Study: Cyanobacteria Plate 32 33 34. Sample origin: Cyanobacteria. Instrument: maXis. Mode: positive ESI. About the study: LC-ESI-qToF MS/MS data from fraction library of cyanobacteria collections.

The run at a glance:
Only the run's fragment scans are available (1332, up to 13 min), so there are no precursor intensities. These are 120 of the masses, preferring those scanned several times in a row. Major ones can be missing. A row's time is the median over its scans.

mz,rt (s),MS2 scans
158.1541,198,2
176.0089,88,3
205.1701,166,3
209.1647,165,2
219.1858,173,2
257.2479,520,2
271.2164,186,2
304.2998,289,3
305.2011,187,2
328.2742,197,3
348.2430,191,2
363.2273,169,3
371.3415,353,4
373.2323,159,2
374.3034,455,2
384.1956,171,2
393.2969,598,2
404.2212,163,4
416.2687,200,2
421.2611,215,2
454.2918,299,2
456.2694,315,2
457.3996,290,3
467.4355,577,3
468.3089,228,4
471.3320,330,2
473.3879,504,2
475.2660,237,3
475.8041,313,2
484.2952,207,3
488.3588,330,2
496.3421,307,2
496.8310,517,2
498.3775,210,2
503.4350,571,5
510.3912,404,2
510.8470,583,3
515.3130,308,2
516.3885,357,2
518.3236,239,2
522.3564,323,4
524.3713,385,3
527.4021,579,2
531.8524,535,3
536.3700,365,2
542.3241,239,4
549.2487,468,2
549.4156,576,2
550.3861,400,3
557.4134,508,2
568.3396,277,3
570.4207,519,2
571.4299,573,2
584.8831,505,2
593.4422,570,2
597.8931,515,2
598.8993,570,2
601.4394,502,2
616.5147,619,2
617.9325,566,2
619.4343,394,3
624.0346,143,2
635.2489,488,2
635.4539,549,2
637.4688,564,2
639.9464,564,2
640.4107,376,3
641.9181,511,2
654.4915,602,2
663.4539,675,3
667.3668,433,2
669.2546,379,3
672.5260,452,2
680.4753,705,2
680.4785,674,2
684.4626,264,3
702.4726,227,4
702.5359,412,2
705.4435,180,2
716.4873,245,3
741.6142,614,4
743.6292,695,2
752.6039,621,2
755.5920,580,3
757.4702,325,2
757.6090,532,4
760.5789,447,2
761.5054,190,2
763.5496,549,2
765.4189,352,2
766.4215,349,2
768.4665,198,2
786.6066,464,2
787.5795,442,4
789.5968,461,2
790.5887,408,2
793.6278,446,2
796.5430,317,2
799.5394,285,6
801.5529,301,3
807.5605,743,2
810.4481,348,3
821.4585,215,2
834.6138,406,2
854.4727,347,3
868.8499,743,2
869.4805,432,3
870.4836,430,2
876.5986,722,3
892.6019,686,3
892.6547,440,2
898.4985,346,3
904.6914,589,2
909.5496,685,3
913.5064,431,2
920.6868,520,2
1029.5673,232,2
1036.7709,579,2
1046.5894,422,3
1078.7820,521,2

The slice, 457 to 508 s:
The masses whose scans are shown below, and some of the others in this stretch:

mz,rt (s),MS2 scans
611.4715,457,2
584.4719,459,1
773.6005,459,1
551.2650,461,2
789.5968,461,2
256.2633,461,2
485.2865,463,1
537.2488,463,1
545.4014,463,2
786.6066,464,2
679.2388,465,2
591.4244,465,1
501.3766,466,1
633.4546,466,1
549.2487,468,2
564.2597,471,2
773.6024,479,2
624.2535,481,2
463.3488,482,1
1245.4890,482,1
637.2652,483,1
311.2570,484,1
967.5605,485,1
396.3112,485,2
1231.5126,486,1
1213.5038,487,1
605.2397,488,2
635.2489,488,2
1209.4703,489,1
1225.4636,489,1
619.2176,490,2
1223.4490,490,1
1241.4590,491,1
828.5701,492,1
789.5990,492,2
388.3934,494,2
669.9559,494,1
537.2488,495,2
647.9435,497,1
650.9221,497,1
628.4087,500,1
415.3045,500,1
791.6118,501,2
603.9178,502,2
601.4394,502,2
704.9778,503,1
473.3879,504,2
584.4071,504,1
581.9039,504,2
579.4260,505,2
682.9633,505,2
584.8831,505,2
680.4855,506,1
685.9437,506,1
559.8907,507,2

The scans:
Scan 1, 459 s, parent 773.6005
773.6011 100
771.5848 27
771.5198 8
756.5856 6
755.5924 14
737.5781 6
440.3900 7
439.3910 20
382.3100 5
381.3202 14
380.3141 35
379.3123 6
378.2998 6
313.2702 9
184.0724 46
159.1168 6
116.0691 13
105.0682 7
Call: Mass differences fit 2 H2O to 737.5781. Small ions: 159.1168 C12H15+.

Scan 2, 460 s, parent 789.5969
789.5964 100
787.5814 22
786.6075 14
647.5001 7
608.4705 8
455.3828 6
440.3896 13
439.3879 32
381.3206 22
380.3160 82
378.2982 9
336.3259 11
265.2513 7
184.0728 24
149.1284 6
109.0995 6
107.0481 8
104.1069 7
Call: Small ions: 149.1284 C6H17N2O2+, 104.1069 C5H14NO+.

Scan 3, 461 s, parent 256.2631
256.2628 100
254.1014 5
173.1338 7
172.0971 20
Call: Ion formula probably C16H34NO+. This scan alone may not settle the call.

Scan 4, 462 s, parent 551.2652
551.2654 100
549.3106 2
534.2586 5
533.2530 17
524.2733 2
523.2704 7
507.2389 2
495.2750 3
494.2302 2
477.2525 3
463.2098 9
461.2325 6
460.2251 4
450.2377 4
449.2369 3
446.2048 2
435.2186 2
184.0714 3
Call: Ion formula probably C33H35N4O4+.
Peak formulas, by exact mass: 551.2654 = precursor; 533.2530 = C33H33N4O3+ (loss of H2O); 523.2704 = C32H35N4O3+ (loss of CO); 507.2389 = C31H31N4O3+ (loss of C2H4O); 495.2750 = C31H35N4O2+ (loss of C2O2); 494.2302 = C30H30N4O3+•; 477.2525 = C32H33N2O2+ (loss of CH2N2O2); 461.2325 = C30H29N4O+ (loss of C3H6O3); 449.2369 = C31H31NO2+•; 435.2186 = C28H27N4O+ (loss of C5H8O3); 184.0714 = C7H10N3O3+

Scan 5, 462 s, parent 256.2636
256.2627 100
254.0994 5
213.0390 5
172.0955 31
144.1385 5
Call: Ion formula probably C16H34NO+. This scan alone may not settle the call.

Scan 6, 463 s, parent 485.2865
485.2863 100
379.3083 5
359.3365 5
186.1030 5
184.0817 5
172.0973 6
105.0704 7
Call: Ion formula C27H42NaO6+; adduct and structure open. Another ion of the same compound would help confirm this.

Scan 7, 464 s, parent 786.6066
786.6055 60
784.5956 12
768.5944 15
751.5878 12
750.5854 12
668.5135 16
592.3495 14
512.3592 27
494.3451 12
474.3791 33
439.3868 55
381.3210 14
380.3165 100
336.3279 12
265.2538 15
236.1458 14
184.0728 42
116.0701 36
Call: Mass differences fit H2O to 768.5944, 2 H2O to 750.5854. Small ions: 116.0701 C5H10NO2+.

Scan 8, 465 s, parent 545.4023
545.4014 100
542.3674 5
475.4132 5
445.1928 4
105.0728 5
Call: Ion formula probably C28H58NaO8+. Another ion of the same compound would help confirm this.

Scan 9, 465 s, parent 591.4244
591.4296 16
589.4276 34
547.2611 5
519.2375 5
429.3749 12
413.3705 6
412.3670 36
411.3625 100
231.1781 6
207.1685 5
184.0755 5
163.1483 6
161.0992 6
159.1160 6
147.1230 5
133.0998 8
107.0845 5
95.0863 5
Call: Ion formula probably C35H59O7+.
Peak formulas, by exact mass: 411.3625 = C29H47O+ (loss of C6H12O6); 163.1483 = C12H19+; 159.1160 = C12H15+; 95.0863 = C7H11+
Possible structures for C35H58O7 [M+H]+ (probability): 47% CCC(CCC(C)C1CCC2C3C(=O)C=C4CC(OC5OC(CO)C(O)C(O)C5O)CCC4(C)C3CCC12C)C(C)C; 53% not listed

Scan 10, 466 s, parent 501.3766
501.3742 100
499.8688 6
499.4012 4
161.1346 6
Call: Ion formula C26H54NaO7+; adduct and structure open. Another ion of the same compound would help confirm this.

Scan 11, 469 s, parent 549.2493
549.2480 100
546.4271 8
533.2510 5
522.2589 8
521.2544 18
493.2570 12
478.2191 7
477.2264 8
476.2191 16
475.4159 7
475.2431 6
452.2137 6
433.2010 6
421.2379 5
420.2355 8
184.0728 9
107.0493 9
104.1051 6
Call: Mass differences fit CO to 521.2544. Small ions: 107.0493 C7H7O+.

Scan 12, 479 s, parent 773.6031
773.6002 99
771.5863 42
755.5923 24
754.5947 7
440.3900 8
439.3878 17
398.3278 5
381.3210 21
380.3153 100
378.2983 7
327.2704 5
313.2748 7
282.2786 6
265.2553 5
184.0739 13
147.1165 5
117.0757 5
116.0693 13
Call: Mass differences fit H2O to 755.5923. Small ions: 147.1165 C11H15+.

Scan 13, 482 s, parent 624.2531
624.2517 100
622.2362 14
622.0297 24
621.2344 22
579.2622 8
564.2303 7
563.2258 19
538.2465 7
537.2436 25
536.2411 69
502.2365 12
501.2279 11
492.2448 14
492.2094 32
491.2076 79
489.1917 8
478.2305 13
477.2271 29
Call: Ranked ion formulas (unconfirmed): C30H39N3NaO10+, score 0.11.

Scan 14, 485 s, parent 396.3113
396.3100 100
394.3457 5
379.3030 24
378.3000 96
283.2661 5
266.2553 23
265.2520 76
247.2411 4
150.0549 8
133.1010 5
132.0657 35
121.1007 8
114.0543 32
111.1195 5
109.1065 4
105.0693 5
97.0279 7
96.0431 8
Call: Ion formula C23H42NO4+; adduct and structure open.
Peak formulas, by exact mass: 396.3100 = precursor; 378.3000 = C23H40NO3+ (loss of H2O); 265.2520 = C18H33O+ (loss of C5H9NO3); 247.2411 = C18H31+ (loss of C5H11NO4); 150.0549 = C8H8NO2+; 133.1010 = C10H13+; 132.0657 = C5H10NO3+; 121.1007 = C9H13+; 114.0543 = C5H8NO2+; 105.0693 = C8H9+; 97.0279 = C5H5O2+

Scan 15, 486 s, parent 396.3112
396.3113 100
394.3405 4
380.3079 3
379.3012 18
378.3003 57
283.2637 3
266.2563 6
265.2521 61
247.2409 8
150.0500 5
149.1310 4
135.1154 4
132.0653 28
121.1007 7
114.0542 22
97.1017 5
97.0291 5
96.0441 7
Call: Ion formula C23H42NO4+; adduct and structure open.
Peak formulas, by exact mass: 396.3113 = precursor; 378.3003 = C23H40NO3+ (loss of H2O); 283.2637 = C18H35O2+ (loss of C5H7NO2); 265.2521 = C18H33O+ (loss of C5H9NO3); 132.0653 = C5H10NO3+; 121.1007 = C9H13+; 114.0542 = C5H8NO2+; 97.1017 = C7H13+; 97.0291 = C5H5O2+; 96.0441 = C5H6NO+

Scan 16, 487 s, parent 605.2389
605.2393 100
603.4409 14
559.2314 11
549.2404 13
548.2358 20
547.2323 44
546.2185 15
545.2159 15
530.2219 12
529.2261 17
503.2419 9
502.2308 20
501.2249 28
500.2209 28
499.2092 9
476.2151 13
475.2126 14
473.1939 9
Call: Ion formula probably C35H33N4O6+.

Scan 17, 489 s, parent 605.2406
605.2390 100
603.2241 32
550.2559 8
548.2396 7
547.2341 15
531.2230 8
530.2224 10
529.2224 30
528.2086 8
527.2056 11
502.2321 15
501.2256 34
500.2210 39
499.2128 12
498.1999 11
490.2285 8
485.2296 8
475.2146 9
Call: C35H33N4O6+; most likely C35H32N4O6 as [M+H]+. No structure assigned. Class: Tetrapyrroles and derivatives.
Peak formulas, by exact mass: 605.2390 = precursor; 547.2341 = C33H31N4O4+ (loss of C2H2O2); 530.2224 = C34H30N2O4+•; 529.2224 = C33H29N4O3+ (loss of C2H4O3); 500.2210 = C34H30NO3+ (loss of CH3N3O3)

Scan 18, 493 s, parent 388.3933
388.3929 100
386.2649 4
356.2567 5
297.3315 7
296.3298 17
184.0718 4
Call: [M]+ of C27H50N; probably N-Benzyldimethylstearyl ammonium, CCCCCCCCCCCCCCCCCC[N+](C)(C)Cc1ccccc1 or a near isomer.

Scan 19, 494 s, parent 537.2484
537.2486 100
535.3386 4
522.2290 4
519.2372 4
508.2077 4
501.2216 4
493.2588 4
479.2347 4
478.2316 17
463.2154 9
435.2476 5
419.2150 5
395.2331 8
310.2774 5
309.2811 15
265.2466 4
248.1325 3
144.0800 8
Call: Mass differences fit H2O to 519.2372, CO2 to 493.2588.

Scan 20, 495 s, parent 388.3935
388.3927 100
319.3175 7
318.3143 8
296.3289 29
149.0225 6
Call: [M]+ of C27H50N; probably N-Benzyldimethylstearyl ammonium, CCCCCCCCCCCCCCCCCC[N+](C)(C)Cc1ccccc1 or a near isomer.

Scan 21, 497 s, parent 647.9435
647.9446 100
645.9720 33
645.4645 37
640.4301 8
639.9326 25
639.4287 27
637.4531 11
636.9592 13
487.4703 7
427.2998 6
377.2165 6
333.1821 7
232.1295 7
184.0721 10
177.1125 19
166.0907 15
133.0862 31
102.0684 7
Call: Small ions: 133.0862 C6H13O3+.

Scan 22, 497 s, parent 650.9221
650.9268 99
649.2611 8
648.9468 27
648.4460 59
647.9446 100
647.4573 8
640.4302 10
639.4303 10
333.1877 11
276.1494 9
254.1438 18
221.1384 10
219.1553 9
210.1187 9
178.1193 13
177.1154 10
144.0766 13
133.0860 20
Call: Small ions: 144.0766 C5H10N3O2+, 133.0860 C6H13O3+.

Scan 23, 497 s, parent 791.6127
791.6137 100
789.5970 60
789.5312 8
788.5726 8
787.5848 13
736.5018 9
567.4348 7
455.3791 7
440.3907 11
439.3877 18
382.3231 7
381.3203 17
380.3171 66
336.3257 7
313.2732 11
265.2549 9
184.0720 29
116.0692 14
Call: No annotation.

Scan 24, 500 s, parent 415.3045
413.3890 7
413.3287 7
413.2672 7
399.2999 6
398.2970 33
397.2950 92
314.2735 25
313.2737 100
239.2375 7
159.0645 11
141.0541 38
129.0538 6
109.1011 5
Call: Ion formula probably C23H43O6+.
Peak formulas, by exact mass: 397.2950 = C23H41O5+ (loss of H2O); 313.2737 = C19H37O3+ (loss of C4H6O3); 239.2375 = C16H31O+ (loss of C7H12O5); 159.0645 = C7H11O4+; 141.0541 = C7H9O3+; 129.0538 = C6H9O3+; 109.1011 = C8H13+

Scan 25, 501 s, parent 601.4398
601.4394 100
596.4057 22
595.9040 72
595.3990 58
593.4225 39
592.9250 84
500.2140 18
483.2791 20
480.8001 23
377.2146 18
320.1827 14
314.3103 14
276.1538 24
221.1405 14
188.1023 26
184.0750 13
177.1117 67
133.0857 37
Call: Small ions: 133.0857 C6H13O3+.

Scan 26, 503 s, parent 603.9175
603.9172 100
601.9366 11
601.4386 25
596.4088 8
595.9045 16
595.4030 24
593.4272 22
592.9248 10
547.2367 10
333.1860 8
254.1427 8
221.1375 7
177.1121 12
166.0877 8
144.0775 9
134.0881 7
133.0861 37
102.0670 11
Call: Small ions: 133.0861 C6H13O3+.

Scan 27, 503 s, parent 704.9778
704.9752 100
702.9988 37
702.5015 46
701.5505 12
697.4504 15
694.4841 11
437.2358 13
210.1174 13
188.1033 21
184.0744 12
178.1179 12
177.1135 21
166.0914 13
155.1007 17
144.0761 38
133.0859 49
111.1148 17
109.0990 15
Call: Small ions: 144.0761 C5H10N3O2+, 133.0859 C6H13O3+.

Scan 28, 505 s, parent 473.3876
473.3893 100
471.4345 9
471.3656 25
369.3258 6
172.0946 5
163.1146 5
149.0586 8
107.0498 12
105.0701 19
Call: Small ions: 107.0498 C7H7O+, 105.0701 C8H9+.

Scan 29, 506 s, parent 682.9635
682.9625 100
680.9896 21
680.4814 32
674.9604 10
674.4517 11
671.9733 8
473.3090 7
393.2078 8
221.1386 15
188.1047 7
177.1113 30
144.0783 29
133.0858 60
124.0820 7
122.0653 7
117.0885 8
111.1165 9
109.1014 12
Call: Small ions: 133.0858 C6H13O3+, 111.1165 C8H15+, 109.1014 C8H13+.

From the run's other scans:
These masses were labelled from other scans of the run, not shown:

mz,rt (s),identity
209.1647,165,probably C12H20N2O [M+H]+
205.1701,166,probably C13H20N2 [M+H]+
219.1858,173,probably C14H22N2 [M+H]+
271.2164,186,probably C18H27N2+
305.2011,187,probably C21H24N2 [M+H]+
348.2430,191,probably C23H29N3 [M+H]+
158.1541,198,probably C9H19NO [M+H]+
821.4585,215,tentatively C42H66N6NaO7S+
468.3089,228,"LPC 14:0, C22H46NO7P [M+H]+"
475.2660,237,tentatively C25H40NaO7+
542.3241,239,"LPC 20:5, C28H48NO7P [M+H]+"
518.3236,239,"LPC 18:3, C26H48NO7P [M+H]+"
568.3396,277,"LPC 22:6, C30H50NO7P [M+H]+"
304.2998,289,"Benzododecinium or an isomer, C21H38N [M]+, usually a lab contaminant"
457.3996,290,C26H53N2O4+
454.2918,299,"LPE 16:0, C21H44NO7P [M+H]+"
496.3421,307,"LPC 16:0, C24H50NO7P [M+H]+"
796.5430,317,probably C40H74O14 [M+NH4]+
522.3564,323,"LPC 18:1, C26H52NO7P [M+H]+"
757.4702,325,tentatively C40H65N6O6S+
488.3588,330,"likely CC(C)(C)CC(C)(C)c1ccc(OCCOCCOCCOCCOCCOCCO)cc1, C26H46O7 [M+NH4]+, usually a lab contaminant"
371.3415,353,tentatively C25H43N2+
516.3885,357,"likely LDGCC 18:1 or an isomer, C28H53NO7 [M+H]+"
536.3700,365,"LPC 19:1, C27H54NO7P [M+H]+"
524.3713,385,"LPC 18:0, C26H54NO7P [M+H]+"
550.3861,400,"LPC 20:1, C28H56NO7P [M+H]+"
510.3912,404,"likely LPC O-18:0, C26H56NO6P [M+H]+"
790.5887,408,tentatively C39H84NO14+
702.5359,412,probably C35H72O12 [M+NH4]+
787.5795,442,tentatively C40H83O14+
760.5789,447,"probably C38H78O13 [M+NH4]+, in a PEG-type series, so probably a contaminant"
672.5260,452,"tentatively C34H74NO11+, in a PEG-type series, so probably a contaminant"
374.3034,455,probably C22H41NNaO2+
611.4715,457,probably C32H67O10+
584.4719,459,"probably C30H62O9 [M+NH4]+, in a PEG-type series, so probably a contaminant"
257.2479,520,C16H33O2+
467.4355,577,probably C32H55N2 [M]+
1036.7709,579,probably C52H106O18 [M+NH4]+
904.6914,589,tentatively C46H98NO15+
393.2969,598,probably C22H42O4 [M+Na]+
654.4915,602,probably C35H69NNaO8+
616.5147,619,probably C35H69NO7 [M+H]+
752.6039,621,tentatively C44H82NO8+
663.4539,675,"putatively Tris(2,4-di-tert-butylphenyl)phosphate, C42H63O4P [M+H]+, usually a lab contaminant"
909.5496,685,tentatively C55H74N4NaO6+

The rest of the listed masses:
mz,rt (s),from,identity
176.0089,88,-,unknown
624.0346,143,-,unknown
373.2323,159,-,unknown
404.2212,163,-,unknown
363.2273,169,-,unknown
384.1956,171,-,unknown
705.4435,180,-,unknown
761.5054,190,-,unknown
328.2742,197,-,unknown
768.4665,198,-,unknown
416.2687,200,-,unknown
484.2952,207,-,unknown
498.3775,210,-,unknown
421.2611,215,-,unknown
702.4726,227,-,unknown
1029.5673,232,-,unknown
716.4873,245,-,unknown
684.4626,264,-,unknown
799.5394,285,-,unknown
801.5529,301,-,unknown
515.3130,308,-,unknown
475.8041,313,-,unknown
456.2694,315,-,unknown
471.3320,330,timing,"probably [M+H]+ of the molecule that gives 488.3588 (C26H46O7), usually a lab contaminant"
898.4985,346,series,"probably an ethoxylated polymer, one of a series with steps of C2H4O"
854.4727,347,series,"probably an ethoxylated polymer, one of a series with steps of C2H4O"
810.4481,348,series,"probably an ethoxylated polymer, one of a series with steps of C2H4O"
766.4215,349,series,"probably an ethoxylated polymer, one of a series with steps of C2H4O"
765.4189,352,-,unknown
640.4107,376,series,"probably an ethoxylated polymer, one of a series with steps of C2H4O"
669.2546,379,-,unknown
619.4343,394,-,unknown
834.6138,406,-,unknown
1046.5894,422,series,"probably an ethoxylated polymer, one of a series with steps of C2H4O"
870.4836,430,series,"probably an ethoxylated polymer, one of a series with steps of C2H4O"
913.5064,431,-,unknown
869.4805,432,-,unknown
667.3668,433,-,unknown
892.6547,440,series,"probably an ethoxylated polymer, one of a series with steps of C2H4O"
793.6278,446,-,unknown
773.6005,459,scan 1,unknown
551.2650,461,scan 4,tentatively C33H35N4O4+
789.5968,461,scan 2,unknown
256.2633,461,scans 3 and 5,tentatively C16H34NO+
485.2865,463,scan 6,probably C27H42NaO6+
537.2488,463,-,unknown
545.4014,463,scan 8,tentatively C28H58NaO8+
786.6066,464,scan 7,unknown
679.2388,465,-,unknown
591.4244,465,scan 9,tentatively C35H59O7+
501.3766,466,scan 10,probably C26H54NaO7+
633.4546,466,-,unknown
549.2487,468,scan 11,unknown
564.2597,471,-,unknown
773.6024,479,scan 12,unknown
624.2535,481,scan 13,unknown
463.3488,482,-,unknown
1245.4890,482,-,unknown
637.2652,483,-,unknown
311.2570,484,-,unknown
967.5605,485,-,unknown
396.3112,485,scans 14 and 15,C23H42NO4+
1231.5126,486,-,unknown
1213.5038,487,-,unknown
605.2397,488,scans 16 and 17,probably C35H32N4O6 [M+H]+
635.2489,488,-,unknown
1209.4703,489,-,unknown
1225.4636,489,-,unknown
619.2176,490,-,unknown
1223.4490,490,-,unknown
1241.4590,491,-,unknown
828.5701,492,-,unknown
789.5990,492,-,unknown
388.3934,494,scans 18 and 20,"likely N-Benzyldimethylstearyl ammonium or an isomer, C27H50N [M]+, usually a lab contaminant"
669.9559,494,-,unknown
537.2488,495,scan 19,unknown
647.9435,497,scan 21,unknown
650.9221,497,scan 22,unknown
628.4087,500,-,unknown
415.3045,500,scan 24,tentatively C23H43O6+
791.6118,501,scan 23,unknown
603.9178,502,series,"probably an ethoxylated polymer, one of a series with steps of C2H4O"
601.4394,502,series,"probably an ethoxylated polymer, one of a series with steps of C2H4O"
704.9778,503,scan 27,unknown
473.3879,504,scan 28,unknown
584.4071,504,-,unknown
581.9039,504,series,"probably an ethoxylated polymer, one of a series with steps of C2H4O"
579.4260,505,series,"probably an ethoxylated polymer, one of a series with steps of C2H4O"
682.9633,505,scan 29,unknown
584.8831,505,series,"probably an ethoxylated polymer, one of a series with steps of C2H4O"
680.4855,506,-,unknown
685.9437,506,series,"probably an ethoxylated polymer, one of a series with steps of C2H4O"
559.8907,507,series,"probably an ethoxylated polymer, one of a series with steps of C2H4O"
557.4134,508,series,"probably an ethoxylated polymer, one of a series with steps of C2H4O"
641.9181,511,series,"probably an ethoxylated polymer, one of a series with steps of C2H4O"
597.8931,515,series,"probably an ethoxylated polymer, one of a series with steps of C2H4O"
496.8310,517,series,"probably an ethoxylated polymer, one of a series with steps of C2H4O"
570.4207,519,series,"probably an ethoxylated polymer, one of a series with steps of C2H4O"
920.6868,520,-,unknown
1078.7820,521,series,"probably an ethoxylated polymer, one of a series with steps of C2H4O"
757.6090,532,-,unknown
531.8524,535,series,"probably an ethoxylated polymer, one of a series with steps of C2H4O"
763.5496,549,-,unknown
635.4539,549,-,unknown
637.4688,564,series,"probably an ethoxylated polymer, one of a series with steps of C2H4O"
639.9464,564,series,"probably an ethoxylated polymer, one of a series with steps of C2H4O"
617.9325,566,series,"probably an ethoxylated polymer, one of a series with steps of C2H4O"
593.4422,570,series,"probably an ethoxylated polymer, one of a series with steps of C2H4O"
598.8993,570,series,"probably an ethoxylated polymer, one of a series with steps of C2H4O"
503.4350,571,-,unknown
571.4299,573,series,"probably an ethoxylated polymer, one of a series with steps of C2H4O"
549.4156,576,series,"probably an ethoxylated polymer, one of a series with steps of C2H4O"
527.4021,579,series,"probably an ethoxylated polymer, one of a series with steps of C2H4O"
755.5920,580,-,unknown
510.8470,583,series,"probably an ethoxylated polymer, one of a series with steps of C2H4O"
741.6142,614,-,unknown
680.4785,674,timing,"probably [M+NH4]+ of the molecule that gives 663.4539 (putatively Tris(2,4-di-tert-butylphenyl)phosphate), usually a lab contaminant"
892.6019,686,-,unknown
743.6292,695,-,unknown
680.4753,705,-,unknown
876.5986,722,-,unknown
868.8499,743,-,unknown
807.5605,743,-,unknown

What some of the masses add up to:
- At 330 s, 2 masses probably come from one molecule, likely CC(C)(C)CC(C)(C)c1ccc(OCCOCCOCCOCCOCCOCCO)cc1 (C26H46O7), usually a lab contaminant: 488.3588 [M+NH4]+ and 471.3320 [M+H]+.
- At 675 s, 2 masses probably come from one molecule, putatively Tris(2,4-di-tert-butylphenyl)phosphate (C42H63O4P), usually a lab contaminant: 663.4539 [M+H]+ and 680.4785 [M+NH4]+.